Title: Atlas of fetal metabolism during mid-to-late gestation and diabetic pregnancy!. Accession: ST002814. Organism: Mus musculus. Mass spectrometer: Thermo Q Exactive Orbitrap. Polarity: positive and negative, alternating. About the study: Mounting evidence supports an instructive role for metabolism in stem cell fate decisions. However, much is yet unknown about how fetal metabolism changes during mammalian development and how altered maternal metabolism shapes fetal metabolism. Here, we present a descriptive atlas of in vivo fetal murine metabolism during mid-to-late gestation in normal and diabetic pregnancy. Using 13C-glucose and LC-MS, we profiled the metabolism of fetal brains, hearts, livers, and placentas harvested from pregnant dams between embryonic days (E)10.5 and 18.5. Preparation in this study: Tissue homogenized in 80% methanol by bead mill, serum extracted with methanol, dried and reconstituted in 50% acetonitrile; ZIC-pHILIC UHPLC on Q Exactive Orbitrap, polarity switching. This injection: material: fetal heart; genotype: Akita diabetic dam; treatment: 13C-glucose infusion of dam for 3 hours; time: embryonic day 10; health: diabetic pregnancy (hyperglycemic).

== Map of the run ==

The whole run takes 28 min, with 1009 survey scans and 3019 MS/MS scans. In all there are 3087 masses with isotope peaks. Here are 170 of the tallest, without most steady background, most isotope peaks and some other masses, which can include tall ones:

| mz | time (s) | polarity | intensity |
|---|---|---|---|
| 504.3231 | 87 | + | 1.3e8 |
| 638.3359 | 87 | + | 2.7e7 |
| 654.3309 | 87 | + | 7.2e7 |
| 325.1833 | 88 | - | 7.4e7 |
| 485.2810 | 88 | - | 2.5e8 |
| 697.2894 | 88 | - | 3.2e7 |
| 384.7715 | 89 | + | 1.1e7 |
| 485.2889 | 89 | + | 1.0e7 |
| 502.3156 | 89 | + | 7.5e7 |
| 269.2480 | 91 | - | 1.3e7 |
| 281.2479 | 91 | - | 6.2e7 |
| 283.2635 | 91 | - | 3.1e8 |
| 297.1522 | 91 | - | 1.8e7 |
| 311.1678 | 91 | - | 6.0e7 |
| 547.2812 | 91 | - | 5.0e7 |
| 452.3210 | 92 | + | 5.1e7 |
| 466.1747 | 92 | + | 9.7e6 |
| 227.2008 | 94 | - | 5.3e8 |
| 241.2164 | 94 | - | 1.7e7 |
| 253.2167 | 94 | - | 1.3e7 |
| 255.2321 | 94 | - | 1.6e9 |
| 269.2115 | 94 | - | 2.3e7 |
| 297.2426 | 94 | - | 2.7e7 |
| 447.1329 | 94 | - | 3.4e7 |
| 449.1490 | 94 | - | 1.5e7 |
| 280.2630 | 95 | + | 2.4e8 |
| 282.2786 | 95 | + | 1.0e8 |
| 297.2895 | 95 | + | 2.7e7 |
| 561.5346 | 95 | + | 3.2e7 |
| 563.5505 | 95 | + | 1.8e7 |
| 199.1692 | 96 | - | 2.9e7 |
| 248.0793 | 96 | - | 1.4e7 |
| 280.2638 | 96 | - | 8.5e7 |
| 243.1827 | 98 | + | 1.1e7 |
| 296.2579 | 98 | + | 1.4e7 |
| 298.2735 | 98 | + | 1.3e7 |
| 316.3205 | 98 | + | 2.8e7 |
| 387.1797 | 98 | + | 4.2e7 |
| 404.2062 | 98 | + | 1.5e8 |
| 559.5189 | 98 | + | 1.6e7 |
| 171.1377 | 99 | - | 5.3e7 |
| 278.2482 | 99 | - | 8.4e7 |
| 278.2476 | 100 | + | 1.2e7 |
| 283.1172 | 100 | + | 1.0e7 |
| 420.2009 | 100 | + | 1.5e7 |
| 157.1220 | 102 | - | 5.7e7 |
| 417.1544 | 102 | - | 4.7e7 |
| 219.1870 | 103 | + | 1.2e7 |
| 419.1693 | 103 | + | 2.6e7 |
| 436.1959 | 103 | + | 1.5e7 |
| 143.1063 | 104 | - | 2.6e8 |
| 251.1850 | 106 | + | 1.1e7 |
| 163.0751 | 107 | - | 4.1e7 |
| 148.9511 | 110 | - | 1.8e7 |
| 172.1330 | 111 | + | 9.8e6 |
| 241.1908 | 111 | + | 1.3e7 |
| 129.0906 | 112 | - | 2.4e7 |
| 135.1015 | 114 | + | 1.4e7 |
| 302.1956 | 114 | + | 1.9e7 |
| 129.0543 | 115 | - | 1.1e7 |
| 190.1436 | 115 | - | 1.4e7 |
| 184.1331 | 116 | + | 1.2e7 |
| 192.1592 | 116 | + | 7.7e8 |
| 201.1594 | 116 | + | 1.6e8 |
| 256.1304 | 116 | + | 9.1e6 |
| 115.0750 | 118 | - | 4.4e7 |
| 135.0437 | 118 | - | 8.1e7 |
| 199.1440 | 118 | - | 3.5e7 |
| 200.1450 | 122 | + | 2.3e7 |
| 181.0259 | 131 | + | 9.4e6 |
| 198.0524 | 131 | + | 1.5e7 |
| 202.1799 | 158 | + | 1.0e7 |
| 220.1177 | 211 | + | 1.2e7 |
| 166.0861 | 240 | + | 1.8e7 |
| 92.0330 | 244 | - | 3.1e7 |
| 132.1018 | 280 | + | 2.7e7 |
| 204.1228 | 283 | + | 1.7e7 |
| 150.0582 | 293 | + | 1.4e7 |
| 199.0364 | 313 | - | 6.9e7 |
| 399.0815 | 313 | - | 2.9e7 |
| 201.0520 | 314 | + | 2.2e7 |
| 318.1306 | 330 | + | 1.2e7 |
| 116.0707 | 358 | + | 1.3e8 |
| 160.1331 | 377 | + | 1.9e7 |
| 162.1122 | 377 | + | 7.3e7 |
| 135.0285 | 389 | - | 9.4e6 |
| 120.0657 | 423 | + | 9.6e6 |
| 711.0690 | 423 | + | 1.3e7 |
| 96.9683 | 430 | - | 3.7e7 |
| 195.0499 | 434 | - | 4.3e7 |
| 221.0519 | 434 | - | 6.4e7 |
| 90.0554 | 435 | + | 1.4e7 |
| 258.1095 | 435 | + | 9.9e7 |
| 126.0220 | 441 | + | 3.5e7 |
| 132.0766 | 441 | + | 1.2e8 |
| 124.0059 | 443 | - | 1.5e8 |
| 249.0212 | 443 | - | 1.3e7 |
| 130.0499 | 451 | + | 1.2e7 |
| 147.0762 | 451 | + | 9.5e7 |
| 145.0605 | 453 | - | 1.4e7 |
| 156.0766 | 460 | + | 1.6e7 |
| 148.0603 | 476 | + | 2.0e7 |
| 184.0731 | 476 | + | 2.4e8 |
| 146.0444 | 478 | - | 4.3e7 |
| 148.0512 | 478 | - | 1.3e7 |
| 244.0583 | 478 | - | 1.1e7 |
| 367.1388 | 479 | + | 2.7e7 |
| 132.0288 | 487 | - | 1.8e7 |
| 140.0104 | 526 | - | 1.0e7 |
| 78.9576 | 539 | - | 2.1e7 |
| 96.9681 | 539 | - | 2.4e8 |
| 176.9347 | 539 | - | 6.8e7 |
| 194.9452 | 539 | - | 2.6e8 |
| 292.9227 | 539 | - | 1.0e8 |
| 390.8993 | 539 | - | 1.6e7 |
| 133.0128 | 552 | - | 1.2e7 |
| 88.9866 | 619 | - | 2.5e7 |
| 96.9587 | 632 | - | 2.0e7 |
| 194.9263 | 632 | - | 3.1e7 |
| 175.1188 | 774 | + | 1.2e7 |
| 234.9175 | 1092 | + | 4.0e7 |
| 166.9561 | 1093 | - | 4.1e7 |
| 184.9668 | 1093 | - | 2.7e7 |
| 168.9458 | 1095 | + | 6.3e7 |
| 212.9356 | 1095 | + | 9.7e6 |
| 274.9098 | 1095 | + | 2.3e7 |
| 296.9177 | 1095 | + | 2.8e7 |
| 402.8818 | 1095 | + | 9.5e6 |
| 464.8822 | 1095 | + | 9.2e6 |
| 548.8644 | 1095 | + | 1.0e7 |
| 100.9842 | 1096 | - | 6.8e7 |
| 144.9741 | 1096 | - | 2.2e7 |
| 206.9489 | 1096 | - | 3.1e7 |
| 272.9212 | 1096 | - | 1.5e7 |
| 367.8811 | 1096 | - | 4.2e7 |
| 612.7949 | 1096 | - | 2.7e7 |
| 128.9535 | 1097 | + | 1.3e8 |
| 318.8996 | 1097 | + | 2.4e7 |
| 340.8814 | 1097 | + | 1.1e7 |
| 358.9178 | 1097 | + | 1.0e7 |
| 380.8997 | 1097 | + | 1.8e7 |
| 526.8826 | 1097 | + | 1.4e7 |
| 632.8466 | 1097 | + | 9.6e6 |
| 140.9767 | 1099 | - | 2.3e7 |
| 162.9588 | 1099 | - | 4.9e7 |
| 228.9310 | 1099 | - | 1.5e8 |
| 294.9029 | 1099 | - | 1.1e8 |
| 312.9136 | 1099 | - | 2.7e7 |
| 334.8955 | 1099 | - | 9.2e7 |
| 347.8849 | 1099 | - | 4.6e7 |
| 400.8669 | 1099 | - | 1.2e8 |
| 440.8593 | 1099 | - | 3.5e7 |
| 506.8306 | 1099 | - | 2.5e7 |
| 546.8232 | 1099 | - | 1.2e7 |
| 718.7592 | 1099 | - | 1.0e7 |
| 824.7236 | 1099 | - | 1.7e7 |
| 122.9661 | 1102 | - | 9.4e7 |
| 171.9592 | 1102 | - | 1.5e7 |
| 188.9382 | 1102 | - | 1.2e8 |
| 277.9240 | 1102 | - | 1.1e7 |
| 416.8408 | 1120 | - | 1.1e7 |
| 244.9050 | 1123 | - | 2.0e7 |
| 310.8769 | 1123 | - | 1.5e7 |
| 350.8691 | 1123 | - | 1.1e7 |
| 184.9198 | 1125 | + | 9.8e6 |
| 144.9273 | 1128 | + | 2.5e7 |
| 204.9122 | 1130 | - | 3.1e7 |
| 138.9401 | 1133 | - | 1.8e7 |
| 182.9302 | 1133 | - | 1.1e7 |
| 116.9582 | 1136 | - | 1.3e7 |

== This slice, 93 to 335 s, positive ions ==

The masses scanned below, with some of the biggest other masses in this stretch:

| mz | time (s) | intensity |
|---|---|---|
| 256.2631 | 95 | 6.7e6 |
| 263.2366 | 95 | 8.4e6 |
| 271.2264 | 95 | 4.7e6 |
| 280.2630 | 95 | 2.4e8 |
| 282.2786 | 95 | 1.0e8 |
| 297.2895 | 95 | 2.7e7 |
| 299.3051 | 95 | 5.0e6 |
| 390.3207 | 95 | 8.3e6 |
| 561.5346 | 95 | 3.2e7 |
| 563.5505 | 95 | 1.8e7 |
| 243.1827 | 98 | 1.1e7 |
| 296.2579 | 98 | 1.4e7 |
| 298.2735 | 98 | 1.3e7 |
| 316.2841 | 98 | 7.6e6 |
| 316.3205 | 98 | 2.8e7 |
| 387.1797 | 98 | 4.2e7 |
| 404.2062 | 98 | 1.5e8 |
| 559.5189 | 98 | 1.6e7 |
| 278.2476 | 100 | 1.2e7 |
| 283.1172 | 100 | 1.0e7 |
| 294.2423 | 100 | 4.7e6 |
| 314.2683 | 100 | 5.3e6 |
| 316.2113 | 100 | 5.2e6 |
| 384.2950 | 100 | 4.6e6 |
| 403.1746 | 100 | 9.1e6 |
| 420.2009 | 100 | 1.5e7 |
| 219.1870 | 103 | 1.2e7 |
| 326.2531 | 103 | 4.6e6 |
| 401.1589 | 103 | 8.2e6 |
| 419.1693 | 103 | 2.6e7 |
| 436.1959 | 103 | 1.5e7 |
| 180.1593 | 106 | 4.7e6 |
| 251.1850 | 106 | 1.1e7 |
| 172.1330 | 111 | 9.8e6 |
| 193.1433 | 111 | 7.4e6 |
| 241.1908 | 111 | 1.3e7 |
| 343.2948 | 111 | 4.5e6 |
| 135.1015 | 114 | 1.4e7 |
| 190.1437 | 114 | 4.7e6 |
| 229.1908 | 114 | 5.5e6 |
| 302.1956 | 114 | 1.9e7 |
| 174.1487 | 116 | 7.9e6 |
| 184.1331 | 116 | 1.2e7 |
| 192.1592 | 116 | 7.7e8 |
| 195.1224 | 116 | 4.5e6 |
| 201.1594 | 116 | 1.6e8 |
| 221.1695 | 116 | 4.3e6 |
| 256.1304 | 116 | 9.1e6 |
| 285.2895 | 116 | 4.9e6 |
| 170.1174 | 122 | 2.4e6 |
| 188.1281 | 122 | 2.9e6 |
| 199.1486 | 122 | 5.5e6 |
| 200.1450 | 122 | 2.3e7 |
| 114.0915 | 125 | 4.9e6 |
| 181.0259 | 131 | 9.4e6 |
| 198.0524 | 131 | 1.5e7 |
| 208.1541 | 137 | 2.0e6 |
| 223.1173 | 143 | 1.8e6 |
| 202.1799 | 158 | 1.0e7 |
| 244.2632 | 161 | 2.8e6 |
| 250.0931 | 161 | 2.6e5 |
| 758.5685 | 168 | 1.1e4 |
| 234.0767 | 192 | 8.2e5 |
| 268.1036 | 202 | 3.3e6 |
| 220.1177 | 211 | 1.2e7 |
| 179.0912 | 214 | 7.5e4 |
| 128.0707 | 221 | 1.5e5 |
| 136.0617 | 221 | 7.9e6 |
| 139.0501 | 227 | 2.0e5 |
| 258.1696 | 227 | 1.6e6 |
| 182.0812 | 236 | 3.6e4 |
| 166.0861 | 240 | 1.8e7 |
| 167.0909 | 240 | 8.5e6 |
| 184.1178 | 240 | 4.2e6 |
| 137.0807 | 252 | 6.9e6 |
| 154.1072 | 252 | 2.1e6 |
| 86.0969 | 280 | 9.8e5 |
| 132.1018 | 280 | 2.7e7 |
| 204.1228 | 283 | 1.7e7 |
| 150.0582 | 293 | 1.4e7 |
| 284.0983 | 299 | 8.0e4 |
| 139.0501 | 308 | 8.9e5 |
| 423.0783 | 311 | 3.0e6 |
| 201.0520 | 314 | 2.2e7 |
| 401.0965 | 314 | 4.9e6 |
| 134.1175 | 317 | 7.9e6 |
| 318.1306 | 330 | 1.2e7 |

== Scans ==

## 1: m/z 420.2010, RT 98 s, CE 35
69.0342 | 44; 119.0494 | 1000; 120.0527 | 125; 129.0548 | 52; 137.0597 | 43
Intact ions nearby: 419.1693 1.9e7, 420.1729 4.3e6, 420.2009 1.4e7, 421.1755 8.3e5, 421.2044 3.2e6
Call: Ion C22H30NO7+, likely [M+NH4]+ of C22H26O7; structure open. (p = 0.97). Class: Benzene and substituted derivatives.
Assigned peaks: 69.0342 C4H5O+; 119.0494 C8H7O+; 129.0548 C6H9O3+; 137.0597 C8H9O2+

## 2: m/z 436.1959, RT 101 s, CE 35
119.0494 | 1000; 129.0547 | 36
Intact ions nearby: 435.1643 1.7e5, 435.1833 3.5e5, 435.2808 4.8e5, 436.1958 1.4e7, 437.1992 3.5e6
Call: Ion C22H30NO8+, likely [M+NH4]+ of C22H26O8; structure open. (p = 0.99). Class: Benzene and substituted derivatives.
Assigned peaks: 119.0494 C8H7O+

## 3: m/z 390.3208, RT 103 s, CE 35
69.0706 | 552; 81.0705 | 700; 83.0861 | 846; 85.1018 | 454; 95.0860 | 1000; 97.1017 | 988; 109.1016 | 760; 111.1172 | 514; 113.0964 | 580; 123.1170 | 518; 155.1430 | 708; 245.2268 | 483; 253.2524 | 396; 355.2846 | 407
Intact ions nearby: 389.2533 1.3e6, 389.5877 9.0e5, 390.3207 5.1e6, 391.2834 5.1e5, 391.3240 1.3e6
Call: Composition C21H44NO5+; not identified further. (p = 0.99).
Assigned peaks: 69.0706 C5H9+; 81.0705 C6H9+; 83.0861 C6H11+; 85.1018 C6H13+; 95.0860 C7H11+; 97.1017 C7H13+; 109.1016 C8H13+; 111.1172 C8H15+; 113.0964 C7H13O+; 123.1170 C9H15+; 155.1430 C10H19O+; 245.2268 C18H29+; 253.2524 C17H33O+; 355.2846 C21H39O4+

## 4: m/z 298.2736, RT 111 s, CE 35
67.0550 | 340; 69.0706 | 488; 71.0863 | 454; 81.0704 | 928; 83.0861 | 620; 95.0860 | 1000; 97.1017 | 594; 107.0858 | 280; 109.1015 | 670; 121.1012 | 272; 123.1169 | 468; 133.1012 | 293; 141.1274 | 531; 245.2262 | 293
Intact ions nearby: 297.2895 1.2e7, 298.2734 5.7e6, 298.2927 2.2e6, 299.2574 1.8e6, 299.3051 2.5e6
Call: Composition C18H36NO2+; not identified further. (p = 1.00).
Assigned peaks: 67.0550 C5H7+; 69.0706 C5H9+; 71.0863 C5H11+; 81.0704 C6H9+; 83.0861 C6H11+; 95.0860 C7H11+; 97.1017 C7H13+; 107.0858 C8H11+; 109.1015 C8H13+; 121.1012 C9H13+; 123.1169 C9H15+; 133.1012 C10H13+; 141.1274 C9H17O+; 245.2262 C18H29+

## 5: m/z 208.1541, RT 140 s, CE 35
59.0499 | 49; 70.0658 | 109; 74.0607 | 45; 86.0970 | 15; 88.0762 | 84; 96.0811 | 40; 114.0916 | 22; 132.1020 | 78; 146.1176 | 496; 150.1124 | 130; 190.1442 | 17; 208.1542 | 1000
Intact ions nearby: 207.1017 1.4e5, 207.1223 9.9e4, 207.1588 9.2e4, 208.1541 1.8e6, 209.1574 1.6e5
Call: Composition C9H22NO4+; not identified further. (p = 1.00).
Assigned peaks: 59.0499 C3H7O+; 70.0658 C4H8N+; 74.0607 C3H8NO+; 88.0762 C4H10NO+; 96.0811 C6H10N+; 114.0916 C6H12NO+; 132.1020 C6H14NO2+; 146.1176 C7H16NO2+; 150.1124 C6H16NO3+; 208.1542 precursor

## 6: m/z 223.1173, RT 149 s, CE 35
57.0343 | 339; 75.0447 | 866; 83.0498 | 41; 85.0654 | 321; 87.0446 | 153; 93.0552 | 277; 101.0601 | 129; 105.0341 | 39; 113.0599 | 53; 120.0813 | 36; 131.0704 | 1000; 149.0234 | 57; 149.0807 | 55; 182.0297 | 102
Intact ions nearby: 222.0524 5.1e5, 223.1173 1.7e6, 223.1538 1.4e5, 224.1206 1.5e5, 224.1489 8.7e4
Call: Ion C9H19O6+, likely [M+H]+ of C9H18O6; structure open. (p = 0.98).
Assigned peaks: 57.0343 C3H5O+; 75.0447 C3H7O2+; 83.0498 C5H7O+; 85.0654 C5H9O+; 87.0446 C4H7O2+; 93.0552 C3H9O3+; 101.0601 C5H9O2+; 113.0599 C6H9O2+; 131.0704 C6H11O3+; 149.0807 C6H13O4+
Candidates for C9H18O6 [M+H]+, with the chance of each: OCC(O)COCC1COC(CO)CO1 (16%); OCC(O)COCC(O)COCC1CO1 (in silico) (7%); 3-[3-hydroxy-2-(oxiran-2-ylmethoxy)propoxy]propane-1,2-diol, OCC(O)COCC(CO)OCC1CO1 (7%); OCC(O)COCC1COCC(CO)O1 (4%); other (66%)

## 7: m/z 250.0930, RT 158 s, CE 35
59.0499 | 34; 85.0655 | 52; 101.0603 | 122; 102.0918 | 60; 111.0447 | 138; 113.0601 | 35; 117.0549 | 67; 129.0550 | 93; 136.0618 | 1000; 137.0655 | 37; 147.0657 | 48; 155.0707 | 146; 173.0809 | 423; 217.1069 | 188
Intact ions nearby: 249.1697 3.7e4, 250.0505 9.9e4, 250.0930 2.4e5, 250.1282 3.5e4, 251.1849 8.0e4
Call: Composition C10H12N5O3+; not identified further. Another ion of the same compound would help confirm this. (p = 0.91).
Assigned peaks: 85.0655 C5H9O+; 101.0603 C5H9O2+; 111.0447 C6H7O2+; 117.0549 C5H9O3+; 129.0550 C6H9O3+; 136.0618 C5H6N5+

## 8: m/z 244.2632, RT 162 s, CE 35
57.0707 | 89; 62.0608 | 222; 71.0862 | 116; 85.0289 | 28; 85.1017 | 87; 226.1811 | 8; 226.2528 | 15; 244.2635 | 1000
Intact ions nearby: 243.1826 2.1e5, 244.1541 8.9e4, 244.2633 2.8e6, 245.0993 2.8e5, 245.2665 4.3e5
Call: Composition C15H34NO+; not identified further. (p = 1.00).
Assigned peaks: 57.0707 C4H9+; 62.0608 C2H8NO+; 71.0862 C5H11+; 85.1017 C6H13+; 226.2528 C15H32N+; 244.2635 precursor

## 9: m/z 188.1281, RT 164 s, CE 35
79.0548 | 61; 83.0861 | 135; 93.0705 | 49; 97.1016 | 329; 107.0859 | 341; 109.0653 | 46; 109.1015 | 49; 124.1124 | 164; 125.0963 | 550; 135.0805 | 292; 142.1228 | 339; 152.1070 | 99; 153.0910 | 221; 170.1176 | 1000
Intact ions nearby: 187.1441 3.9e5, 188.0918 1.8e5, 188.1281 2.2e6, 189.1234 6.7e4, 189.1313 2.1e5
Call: Tentatively 9-amino-9-oxononanoic acid, NC(=O)CCCCCCCC(=O)O (C9H17NO3, [M+H]+). (p = 0.53).
Assigned peaks: 79.0548 C6H7+; 83.0861 C6H11+; 93.0705 C7H9+; 97.1016 C7H13+; 107.0859 C8H11+; 109.0653 C7H9O+; 109.1015 C8H13+; 124.1124 C8H14N+; 125.0963 C8H13O+; 135.0805 C9H11O+; 142.1228 C8H16NO+; 152.1070 C9H14NO+; 153.0910 C9H13O2+; 170.1176 C9H16NO2+
Candidates for C9H17NO3 [M+H]+, with the chance of each: 9-amino-9-oxononanoic acid, NC(=O)CCCCCCCC(=O)O (53%); 8-amino-7-oxononanoic acid, CC(N)C(=O)CCCCCC(=O)O (7%); 8-amino-2-methyl-8-oxooctanoic acid, CC(CCCCCC(N)=O)C(=O)O (5%); other (35%)

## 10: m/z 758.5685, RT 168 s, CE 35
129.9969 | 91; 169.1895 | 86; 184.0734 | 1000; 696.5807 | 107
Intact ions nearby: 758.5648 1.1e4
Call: Ion C42H81NO8P+, likely [M+H]+ of C42H80NO8P; structure open. (p = 0.95). Class: Glycerophospholipids.
Assigned peaks: 184.0734 C5H15NO4P+

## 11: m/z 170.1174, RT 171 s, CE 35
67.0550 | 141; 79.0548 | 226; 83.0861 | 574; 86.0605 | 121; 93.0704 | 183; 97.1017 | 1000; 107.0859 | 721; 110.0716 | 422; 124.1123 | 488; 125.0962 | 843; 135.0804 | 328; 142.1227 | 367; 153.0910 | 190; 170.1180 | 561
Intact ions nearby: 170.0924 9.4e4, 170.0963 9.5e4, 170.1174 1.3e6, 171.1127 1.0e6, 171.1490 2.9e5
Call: Elutes with scan 9, and the two masses fit one molecule, C9H17NO3, as [M+H]+ there and [M+H-H2O]+ here. So this ion is probably C9H16NO2+.
Assigned peaks: 67.0550 C5H7+; 79.0548 C6H7+; 83.0861 C6H11+; 86.0605 C4H8NO+; 93.0704 C7H9+; 97.1017 C7H13+; 107.0859 C8H11+; 124.1123 C8H14N+; 125.0962 C8H13O+; 135.0804 C9H11O+; 142.1227 C8H16NO+; 153.0910 C9H13O2+; 170.1180 precursor
Candidates for C9H17NO3 [M+H-H2O]+, with the chance of each: 9-amino-9-oxononanoic acid, NC(=O)CCCCCCCC(=O)O (10%); other (90%)

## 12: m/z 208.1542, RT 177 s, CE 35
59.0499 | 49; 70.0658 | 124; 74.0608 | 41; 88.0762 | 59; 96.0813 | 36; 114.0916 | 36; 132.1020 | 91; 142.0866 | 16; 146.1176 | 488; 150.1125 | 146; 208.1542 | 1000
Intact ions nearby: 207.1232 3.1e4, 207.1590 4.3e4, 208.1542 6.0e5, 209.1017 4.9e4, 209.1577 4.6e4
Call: Composition C9H22NO4+; not identified further. (p = 1.00).
Assigned peaks: 59.0499 C3H7O+; 70.0658 C4H8N+; 74.0608 C3H8NO+; 88.0762 C4H10NO+; 96.0813 C6H10N+; 114.0916 C6H12NO+; 132.1020 C6H14NO2+; 146.1176 C7H16NO2+; 150.1125 C6H16NO3+; 208.1542 precursor

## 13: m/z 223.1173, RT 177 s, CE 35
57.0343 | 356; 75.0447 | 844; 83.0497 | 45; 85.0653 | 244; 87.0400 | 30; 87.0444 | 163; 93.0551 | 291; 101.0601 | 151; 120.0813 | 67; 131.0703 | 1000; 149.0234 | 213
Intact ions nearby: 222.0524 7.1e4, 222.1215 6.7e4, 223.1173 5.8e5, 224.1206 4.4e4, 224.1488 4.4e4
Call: Ion C9H19O6+, likely [M+H]+ of C9H18O6; structure open. (p = 0.97).
Assigned peaks: 57.0343 C3H5O+; 75.0447 C3H7O2+; 83.0497 C5H7O+; 85.0653 C5H9O+; 87.0444 C4H7O2+; 93.0551 C3H9O3+; 101.0601 C5H9O2+; 131.0703 C6H11O3+
Candidates for C9H18O6 [M+H]+, with the chance of each: OCC(O)COCC1COC(CO)CO1 (16%); OCC(O)COCC(O)COCC1CO1 (in silico) (7%); 3-[3-hydroxy-2-(oxiran-2-ylmethoxy)propoxy]propane-1,2-diol, OCC(O)COCC(CO)OCC1CO1 (7%); OCC(O)COCC1COCC(CO)O1 (4%); other (66%)

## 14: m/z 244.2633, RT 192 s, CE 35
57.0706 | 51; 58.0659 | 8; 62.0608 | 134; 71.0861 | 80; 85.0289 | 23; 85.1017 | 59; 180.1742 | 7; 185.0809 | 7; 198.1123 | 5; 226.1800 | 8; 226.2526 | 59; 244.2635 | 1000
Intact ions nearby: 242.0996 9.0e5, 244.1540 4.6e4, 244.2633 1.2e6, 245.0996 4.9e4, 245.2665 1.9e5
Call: Ion C15H34NO+, likely [M+H]+ of C15H33NO; structure open. (p = 0.96).
Assigned peaks: 57.0706 C4H9+; 58.0659 C3H8N+; 62.0608 C2H8NO+; 71.0861 C5H11+; 85.1017 C6H13+; 226.2526 C15H32N+; 244.2635 precursor
Candidates for C15H33NO [M+H]+, with the chance of each: 2-(tridecan-2-ylamino)ethanol, CCCCCCCCCCCC(C)NCCO (15%); other (85%)

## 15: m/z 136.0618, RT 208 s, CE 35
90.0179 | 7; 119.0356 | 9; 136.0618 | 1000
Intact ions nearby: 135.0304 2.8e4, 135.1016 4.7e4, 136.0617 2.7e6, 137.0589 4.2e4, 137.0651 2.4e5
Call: Composition C5H6N5+; not identified further. (p = 0.99).
Assigned peaks: 119.0356 C5H3N4+; 136.0618 precursor

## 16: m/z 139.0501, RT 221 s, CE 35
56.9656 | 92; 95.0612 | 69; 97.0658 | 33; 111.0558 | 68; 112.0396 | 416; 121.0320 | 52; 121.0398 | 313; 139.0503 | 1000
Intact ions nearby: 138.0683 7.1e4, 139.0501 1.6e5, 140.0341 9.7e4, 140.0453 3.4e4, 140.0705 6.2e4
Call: Ion C6H7N2O2+, likely [M+H]+ of C6H6N2O2; structure open. (p = 0.82).
Assigned peaks: 95.0612 C5H7N2+; 111.0558 C5H7N2O+; 112.0396 C5H6NO2+; 121.0398 C6H5N2O+; 139.0503 precursor
Candidates for C6H6N2O2 [M+H]+, with the chance of each: 2-aminonicotinic acid, Nc1ncccc1C(=O)O (25%); 5H-1,3-diazepine-6-carboxylic acid, O=C(O)C1=CN=CN=CC1 (5%); other (70%)

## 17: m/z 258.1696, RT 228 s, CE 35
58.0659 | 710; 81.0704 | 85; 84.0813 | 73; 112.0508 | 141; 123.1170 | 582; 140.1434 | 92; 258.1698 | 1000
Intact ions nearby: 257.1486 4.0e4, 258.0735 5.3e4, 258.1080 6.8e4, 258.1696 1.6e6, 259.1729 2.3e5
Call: Ion C13H24NO4+, likely [M+H]+ of C13H23NO4; structure open. (p = 0.98).
Assigned peaks: 58.0659 C3H8N+; 81.0704 C6H9+; 84.0813 C5H10N+; 123.1170 C9H15+; 140.1434 C9H18N+; 258.1698 precursor
Candidates for C13H23NO4 [M+H]+, with the chance of each: 4-oxo-4-(2,2,6,6-tetramethylpiperidin-4-yl)oxybutanoic acid, CC1(C)CC(OC(=O)CCC(=O)O)CC(C)(C)N1 (39%); COC(=O)CC(=O)OC1CC(C)(C)NC(C)(C)C1 (7%); other (54%)

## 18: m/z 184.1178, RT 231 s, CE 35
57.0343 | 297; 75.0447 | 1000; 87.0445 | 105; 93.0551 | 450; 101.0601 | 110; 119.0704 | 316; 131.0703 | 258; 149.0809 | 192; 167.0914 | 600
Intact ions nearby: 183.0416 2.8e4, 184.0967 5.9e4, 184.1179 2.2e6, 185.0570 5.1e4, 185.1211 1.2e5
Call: Ion C6H18NO5+, likely [M+NH4]+ of C6H14O5; structure open. (p = 1.00). Class: Glycerolipids.
Assigned peaks: 57.0343 C3H5O+; 75.0447 C3H7O2+; 87.0445 C4H7O2+; 93.0551 C3H9O3+; 101.0601 C5H9O2+; 119.0704 C5H11O3+; 131.0703 C6H11O3+; 149.0809 C6H13O4+; 167.0914 C6H15O5+
Candidates for C6H14O5 [M+NH4]+, with the chance of each: Diglycerol, OCC(O)COCC(O)CO (48%); other (52%)

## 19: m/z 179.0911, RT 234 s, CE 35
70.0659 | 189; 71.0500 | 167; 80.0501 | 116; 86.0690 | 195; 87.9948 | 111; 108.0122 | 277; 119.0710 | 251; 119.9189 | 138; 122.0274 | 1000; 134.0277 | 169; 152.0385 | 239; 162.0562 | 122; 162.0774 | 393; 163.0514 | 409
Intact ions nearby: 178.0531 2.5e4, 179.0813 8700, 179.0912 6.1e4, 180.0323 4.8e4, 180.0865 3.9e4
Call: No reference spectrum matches. Formula: undetermined. Neutral losses: C2H4O2 to 119.0710. Low-mass fragments fit 119.0710 C5H11O3+, 80.0501 C5H6N+, 71.0500 C4H7O+, 70.0659 C4H8N+.

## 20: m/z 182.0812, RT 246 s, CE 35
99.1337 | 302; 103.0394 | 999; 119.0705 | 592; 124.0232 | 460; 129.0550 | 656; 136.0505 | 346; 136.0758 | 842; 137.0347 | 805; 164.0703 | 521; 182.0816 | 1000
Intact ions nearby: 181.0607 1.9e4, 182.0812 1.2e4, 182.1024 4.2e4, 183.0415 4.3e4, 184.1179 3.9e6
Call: Composition C9H12NO3+; not identified further. (p = 0.95).
Assigned peaks: 103.0394 C4H7O3+; 129.0550 C6H9O3+; 136.0758 C8H10NO+; 164.0703 C9H10NO2+; 182.0816 precursor
Candidates for C9H11NO3 [M+H]+, with the chance of each: CC1(O)CCc2[nH]c(C(=O)O)cc21 (9%); 3-(2-methoxy-4-pyridinyl)propanoic acid, COc1cc(CCC(=O)O)ccn1 (4%); other (87%)

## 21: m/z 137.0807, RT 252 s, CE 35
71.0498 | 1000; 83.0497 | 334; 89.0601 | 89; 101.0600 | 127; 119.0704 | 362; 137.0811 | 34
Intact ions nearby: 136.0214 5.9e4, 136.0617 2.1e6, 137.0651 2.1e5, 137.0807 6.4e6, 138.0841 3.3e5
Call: Composition C5H13O4+; not identified further. (p = 1.00). Class: Organooxygen compounds.
Assigned peaks: 71.0498 C4H7O+; 83.0497 C5H7O+; 89.0601 C4H9O2+; 101.0600 C5H9O2+; 119.0704 C5H11O3+; 137.0811 precursor

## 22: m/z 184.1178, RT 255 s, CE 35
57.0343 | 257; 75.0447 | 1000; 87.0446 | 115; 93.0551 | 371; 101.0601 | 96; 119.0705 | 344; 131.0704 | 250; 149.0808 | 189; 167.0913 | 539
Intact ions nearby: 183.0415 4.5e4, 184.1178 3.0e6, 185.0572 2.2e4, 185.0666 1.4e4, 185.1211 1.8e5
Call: Ion C6H18NO5+, likely [M+NH4]+ of C6H14O5; structure open. (p = 1.00). Class: Glycerolipids.
Assigned peaks: 57.0343 C3H5O+; 75.0447 C3H7O2+; 87.0446 C4H7O2+; 93.0551 C3H9O3+; 101.0601 C5H9O2+; 119.0705 C5H11O3+; 131.0704 C6H11O3+; 149.0808 C6H13O4+; 167.0913 C6H15O5+
Candidates for C6H14O5 [M+NH4]+, with the chance of each: Diglycerol, OCC(O)COCC(O)CO (48%); other (52%)

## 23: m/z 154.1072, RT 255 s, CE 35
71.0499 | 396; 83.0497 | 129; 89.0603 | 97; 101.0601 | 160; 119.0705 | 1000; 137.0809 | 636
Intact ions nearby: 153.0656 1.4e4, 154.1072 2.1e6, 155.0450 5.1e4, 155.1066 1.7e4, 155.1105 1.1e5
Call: [M+NH4]+ of C5H12O4, probably Pentaerythritol, OCC(CO)(CO)CO. (p = 0.74). Class: Organooxygen compounds.
Assigned peaks: 71.0499 C4H7O+; 83.0497 C5H7O+; 89.0603 C4H9O2+; 101.0601 C5H9O2+; 119.0705 C5H11O3+; 137.0809 C5H13O4+
Candidates for C5H12O4 [M+NH4]+, with the chance of each: Pentaerythritol, OCC(CO)(CO)CO (74%); 2-Methylerythritol, CC(O)(CO)C(O)CO (3%); other (23%)

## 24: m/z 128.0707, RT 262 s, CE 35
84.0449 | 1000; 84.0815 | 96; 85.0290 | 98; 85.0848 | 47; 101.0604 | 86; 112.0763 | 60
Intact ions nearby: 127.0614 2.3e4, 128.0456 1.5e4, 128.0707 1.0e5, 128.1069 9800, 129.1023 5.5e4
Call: Composition C6H10NO2+; not identified further. (p = 0.99).
Assigned peaks: 84.0449 C4H6NO+; 84.0815 C5H10N+; 85.0290 C4H5O2+; 101.0604 C5H9O2+

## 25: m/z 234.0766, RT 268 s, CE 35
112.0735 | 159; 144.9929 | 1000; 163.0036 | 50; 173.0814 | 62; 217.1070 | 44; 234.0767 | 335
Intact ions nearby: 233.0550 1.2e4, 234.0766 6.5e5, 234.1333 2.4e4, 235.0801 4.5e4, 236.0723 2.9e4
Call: Tentatively C[N+](C)(CCO)CCCS(=O)(=O)[O-] (C7H17NO4S, [M+Na]+). (p = 0.59).
Assigned peaks: 112.0735 C4H11NNaO+; 144.9929 C3H6NaO3S+; 163.0036 C3H8NaO4S+; 234.0767 precursor
Candidates for C7H17NO4S [M+Na]+, with the chance of each: C[N+](C)(CCO)CCCS(=O)(=O)[O-] (59%); other (41%)

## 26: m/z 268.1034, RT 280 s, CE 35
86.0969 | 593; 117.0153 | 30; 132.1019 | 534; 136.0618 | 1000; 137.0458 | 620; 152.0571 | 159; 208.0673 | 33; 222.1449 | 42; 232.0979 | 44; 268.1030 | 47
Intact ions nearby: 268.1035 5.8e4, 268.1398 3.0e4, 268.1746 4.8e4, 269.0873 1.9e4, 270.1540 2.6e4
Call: [M+H]+ of C10H13N5O4, probably Adenosine, Nc1ncnc2c1ncn2C1OC(CO)C(O)C1O. (p = 0.77) Class: Purine nucleosides. The spectrum may be mixed.
Assigned peaks: 136.0618 C5H6N5+ protonated adenine; 137.0458 C5H5N4O+; 152.0571 C5H6N5O+; 268.1030 precursor
Candidates for C10H13N5O4 [M+H]+, with the chance of each: Adenosine, Nc1ncnc2c1ncn2C1OC(CO)C(O)C1O (77%); other (23%)

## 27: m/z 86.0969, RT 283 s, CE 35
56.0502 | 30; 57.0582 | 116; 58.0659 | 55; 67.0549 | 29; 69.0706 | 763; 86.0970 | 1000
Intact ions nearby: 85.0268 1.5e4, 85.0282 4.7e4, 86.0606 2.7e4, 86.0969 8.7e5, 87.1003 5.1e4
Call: Composition C5H12N+; not identified further. Possibly formed in the source. (p = 1.00).
Assigned peaks: 58.0659 C3H8N+; 69.0706 C5H9+; 86.0970 precursor

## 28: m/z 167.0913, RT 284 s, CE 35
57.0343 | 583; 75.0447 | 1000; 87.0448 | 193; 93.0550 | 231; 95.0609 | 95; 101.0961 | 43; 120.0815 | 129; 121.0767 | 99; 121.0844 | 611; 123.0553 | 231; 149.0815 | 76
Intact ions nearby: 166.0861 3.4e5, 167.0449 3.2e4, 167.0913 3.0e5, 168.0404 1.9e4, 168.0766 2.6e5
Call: This mass peaks at the same time as that of scan 18, and together they fit one molecule, C6H14O5, as [M+NH4]+ there and [M+H]+ here. Going by this scan only: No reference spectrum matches. Formula: undetermined. Low-mass fragments fit 95.0609 C5H7N2+, 93.0550 C3H9O3+, 75.0447 C3H7O2+.

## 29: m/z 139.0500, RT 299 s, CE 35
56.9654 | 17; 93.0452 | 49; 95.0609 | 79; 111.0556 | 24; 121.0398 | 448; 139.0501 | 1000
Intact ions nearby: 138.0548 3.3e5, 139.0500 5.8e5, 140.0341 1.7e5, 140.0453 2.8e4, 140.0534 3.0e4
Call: Likely Urocanic acid, O=C(O)C=Cc1cnc[nH]1 or a close isomer (C6H6N2O2, [M+H]+). (p = 0.75). Class: Azoles.
Assigned peaks: 93.0452 C5H5N2+; 95.0609 C5H7N2+; 111.0556 C5H7N2O+; 121.0398 C6H5N2O+; 139.0501 precursor
Candidates for C6H6N2O2 [M+H]+, with the chance of each: Urocanic acid, O=C(O)C=Cc1cnc[nH]1 (46%); other (54%)

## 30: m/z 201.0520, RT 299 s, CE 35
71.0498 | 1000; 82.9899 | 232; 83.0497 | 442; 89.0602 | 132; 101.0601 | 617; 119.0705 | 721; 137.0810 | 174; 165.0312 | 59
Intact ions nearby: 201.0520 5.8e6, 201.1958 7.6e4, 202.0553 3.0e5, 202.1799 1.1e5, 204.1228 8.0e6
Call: [M+H]+ of C5H13O6P, probably OCC(CO)(CO)COP(O)O. (p = 0.72).
Assigned peaks: 71.0498 C4H7O+; 82.9899 H4O3P+; 83.0497 C5H7O+; 89.0602 C4H9O2+; 101.0601 C5H9O2+; 119.0705 C5H11O3+ from *CC(CO)(CO)CO; 165.0312 C5H10O4P+
Candidates for C5H13O6P [M+H]+, with the chance of each: OCC(CO)(CO)COP(O)O (72%); other (28%)

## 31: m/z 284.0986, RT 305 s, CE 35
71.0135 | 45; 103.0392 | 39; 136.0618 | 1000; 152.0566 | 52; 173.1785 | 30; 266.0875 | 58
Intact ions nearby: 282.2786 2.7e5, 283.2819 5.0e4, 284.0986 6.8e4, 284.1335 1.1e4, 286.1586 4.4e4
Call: Ion C10H14N5O5+, likely [M+H]+ of C10H13N5O5; structure open. (p = 0.98).
Assigned peaks: 71.0135 C3H3O2+; 136.0618 C5H6N5+; 152.0566 C5H6N5O+; 266.0875 C10H12N5O4+

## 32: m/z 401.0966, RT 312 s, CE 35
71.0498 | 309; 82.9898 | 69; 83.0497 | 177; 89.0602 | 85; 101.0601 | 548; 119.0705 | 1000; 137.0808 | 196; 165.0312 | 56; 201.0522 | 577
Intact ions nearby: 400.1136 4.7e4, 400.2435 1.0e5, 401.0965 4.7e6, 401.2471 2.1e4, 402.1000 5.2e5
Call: This mass peaks at the same time as that of scan 30, and together they fit one molecule, C5H13O6P, as [M+H]+ there and [2M+H]+ here. The ion is then C10H27O12P2+.
Assigned peaks: 71.0498 C4H7O+; 82.9898 H4O3P+; 83.0497 C5H7O+; 89.0602 C4H9O2+; 101.0601 C5H9O2+; 119.0705 C5H11O3+; 137.0808 C5H13O4+; 165.0312 C5H10O4P+; 201.0522 C5H14O6P+

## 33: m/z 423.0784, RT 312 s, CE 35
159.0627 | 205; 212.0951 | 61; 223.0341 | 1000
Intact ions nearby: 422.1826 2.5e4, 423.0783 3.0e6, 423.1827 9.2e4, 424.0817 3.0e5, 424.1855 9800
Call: This mass peaks at the same time as that of scan 30, and together they fit one molecule, C5H13O6P, as [M+H]+ there and [2M+Na]+ here. So this ion is probably C10H26NaO12P2+.
Assigned peaks: 159.0627 C5H12NaO4+; 223.0341 C5H13NaO6P+

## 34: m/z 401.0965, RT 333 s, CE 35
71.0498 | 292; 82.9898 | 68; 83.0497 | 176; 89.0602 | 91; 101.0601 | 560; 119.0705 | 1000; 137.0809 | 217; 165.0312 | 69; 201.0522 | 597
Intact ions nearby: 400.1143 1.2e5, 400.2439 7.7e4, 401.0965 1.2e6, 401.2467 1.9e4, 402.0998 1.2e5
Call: This mass peaks at the same time as that of scan 30, and the two masses fit one molecule, C5H13O6P, as [M+H]+ there and [2M+H]+ here. The ion is then C10H27O12P2+.
Assigned peaks: 71.0498 C4H7O+; 82.9898 H4O3P+; 83.0497 C5H7O+; 89.0602 C4H9O2+; 101.0601 C5H9O2+; 119.0705 C5H11O3+; 137.0809 C5H13O4+; 165.0312 C5H10O4P+; 201.0522 C5H14O6P+

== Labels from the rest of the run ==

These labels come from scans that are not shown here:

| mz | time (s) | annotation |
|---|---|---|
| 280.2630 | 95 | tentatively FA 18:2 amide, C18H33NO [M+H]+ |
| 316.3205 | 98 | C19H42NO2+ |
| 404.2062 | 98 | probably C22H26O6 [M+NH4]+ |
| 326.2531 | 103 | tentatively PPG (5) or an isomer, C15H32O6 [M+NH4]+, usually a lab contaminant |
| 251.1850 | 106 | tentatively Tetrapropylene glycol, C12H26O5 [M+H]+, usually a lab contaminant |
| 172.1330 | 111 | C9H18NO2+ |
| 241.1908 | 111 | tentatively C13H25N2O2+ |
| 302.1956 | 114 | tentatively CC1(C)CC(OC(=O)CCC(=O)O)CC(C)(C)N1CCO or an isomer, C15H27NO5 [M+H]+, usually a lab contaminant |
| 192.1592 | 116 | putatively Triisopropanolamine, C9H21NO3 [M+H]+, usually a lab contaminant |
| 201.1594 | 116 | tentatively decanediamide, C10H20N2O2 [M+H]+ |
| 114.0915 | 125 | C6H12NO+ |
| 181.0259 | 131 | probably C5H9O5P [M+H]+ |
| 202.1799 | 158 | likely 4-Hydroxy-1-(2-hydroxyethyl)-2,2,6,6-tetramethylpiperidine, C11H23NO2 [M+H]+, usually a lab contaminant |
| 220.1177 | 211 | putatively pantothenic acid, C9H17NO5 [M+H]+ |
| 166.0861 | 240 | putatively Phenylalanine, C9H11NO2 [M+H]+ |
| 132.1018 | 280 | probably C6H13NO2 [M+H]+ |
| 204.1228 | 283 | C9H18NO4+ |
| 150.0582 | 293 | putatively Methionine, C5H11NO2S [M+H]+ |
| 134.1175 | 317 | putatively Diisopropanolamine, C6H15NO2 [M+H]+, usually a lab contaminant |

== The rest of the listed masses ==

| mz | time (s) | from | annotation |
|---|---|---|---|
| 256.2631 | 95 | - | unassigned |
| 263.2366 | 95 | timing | probably [M+H-NH3]+ of the molecule that gives 280.2630 (tentatively FA 18:2 amide) |
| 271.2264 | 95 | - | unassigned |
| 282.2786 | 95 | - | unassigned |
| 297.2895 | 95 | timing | probably [M+NH4]+ of the molecule that gives 280.2630 (tentatively FA 18:2 amide) |
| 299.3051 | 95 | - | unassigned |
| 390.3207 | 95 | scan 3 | C21H44NO5+ |
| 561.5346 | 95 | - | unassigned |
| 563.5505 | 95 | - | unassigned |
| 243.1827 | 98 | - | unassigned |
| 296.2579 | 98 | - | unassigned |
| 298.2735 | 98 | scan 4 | C18H36NO2+ |
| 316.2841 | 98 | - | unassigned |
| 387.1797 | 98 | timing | probably [M+H]+ of the molecule that gives 404.2062 (C22H26O6) |
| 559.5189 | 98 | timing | probably [2M+H]+ of the molecule that gives 280.2630 (tentatively FA 18:2 amide) |
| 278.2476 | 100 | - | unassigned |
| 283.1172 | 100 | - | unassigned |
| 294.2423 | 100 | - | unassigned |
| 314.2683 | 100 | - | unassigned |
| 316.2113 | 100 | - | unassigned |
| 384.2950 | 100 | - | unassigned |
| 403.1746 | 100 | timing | probably [M+H]+ of the molecule that gives 420.2009 (C22H26O7) |
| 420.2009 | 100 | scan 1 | probably C22H26O7 [M+NH4]+ |
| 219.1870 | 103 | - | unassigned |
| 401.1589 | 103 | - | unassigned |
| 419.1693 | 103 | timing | probably [M+H]+ of the molecule that gives 436.1959 (C22H26O8) |
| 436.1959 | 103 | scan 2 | probably C22H26O8 [M+NH4]+ |
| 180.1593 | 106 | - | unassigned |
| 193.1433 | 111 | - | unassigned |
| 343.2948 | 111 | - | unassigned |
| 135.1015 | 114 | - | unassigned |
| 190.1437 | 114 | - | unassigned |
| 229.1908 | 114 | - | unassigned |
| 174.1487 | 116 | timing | probably [M+H-H2O]+ of the molecule that gives 192.1592 (putatively Triisopropanolamine), usually a lab contaminant |
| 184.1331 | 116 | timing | probably [M+H-NH3]+ of the molecule that gives 201.1594 (tentatively decanediamide) |
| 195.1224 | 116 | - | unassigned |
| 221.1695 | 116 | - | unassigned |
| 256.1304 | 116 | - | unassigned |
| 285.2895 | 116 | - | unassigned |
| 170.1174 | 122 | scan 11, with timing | probably [M+H-H2O]+ of the molecule that gives 188.1281 (tentatively 9-amino-9-oxononanoic acid) |
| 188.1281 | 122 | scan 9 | tentatively 9-amino-9-oxononanoic acid, C9H17NO3 [M+H]+ |
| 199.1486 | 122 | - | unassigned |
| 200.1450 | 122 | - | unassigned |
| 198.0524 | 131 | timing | probably [M+NH4]+ of the molecule that gives 181.0259 (C5H9O5P) |
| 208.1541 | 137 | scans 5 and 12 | C9H22NO4+ |
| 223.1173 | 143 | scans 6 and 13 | probably C9H18O6 [M+H]+ |
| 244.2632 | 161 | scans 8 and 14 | probably C15H33NO [M+H]+ |
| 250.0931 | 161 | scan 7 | probably C10H12N5O3+ |
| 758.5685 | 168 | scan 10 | probably C42H80NO8P [M+H]+ |
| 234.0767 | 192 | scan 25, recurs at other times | tentatively C[N+](C)(CCO)CCCS(=O)(=O)[O-], C7H17NO4S [M+Na]+, usually a lab contaminant (perhaps background, or a peak's tail) |
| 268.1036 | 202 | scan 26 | likely Adenosine, C10H13N5O4 [M+H]+ (the spectrum may be mixed) |
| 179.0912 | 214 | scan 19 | unassigned |
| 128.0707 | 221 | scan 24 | C6H10NO2+ |
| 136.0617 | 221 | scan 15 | C5H6N5+ |
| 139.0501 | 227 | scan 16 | probably C6H6N2O2 [M+H]+ |
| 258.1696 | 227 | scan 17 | probably C13H23NO4 [M+H]+ |
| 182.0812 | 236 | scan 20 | C9H12NO3+ |
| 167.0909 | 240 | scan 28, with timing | probably [M+H]+ of the molecule that gives 184.1178 (C6H14O5) |
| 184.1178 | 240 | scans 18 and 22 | probably C6H14O5 [M+NH4]+ |
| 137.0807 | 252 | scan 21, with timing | probably [M+H]+ of the molecule that gives 154.1072 (likely Pentaerythritol) |
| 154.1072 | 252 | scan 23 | likely Pentaerythritol, C5H12O4 [M+NH4]+ |
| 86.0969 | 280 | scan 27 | C5H12N+ |
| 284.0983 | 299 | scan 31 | probably C10H13N5O5 [M+H]+ |
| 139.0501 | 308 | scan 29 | likely Urocanic acid or an isomer, C6H6N2O2 [M+H]+ |
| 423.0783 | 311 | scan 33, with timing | probably [2M+Na]+ of the molecule that gives 201.0520 (likely OCC(CO)(CO)COP(O)O), usually a lab contaminant |
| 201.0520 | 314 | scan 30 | likely OCC(CO)(CO)COP(O)O, C5H13O6P [M+H]+, usually a lab contaminant |
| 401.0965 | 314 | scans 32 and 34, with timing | probably [2M+H]+ of the molecule that gives 201.0520 (likely OCC(CO)(CO)COP(O)O), usually a lab contaminant |
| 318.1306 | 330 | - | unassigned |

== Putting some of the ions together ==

- At 95 s, 4 masses probably come from one molecule, tentatively FA 18:2 amide (C18H33NO): 280.2630 [M+H]+, 297.2895 [M+NH4]+, 559.5189 [2M+H]+ and 263.2366 [M+H-NH3]+.
- At 98 s, 2 masses probably come from one molecule, C22H26O6: 404.2062 [M+NH4]+ and 387.1797 [M+H]+.
- At 100 s, 2 masses probably come from one molecule, C22H26O7: 420.2009 [M+NH4]+ and 403.1746 [M+H]+.
- At 103 s, 2 masses probably come from one molecule, C22H26O8: 436.1959 [M+NH4]+ and 419.1693 [M+H]+.
- At 116 s, 2 masses probably come from one molecule, putatively Triisopropanolamine (C9H21NO3), usually a lab contaminant: 192.1592 [M+H]+ and 174.1487 [M+H-H2O]+.
- At 116 s, 2 masses probably come from one molecule, tentatively decanediamide (C10H20N2O2): 201.1594 [M+H]+ and 184.1331 [M+H-NH3]+.
- At 122 s, 2 masses probably come from one molecule, tentatively 9-amino-9-oxononanoic acid (C9H17NO3): 188.1281 [M+H]+ and 170.1174 [M+H-H2O]+.
- At 131 s, 2 masses probably come from one molecule, C5H9O5P: 181.0259 [M+H]+ and 198.0524 [M+NH4]+.
- At 240 s, 2 masses probably come from one molecule, C6H14O5: 184.1178 [M+NH4]+ and 167.0909 [M+H]+.
- At 252 s, 2 masses probably come from one molecule, likely Pentaerythritol (C5H12O4): 154.1072 [M+NH4]+ and 137.0807 [M+H]+.
- At 314 s, 3 masses probably come from one molecule, likely OCC(CO)(CO)COP(O)O (C5H13O6P), usually a lab contaminant: 201.0520 [M+H]+, 401.0965 [2M+H]+ and 423.0783 [2M+Na]+.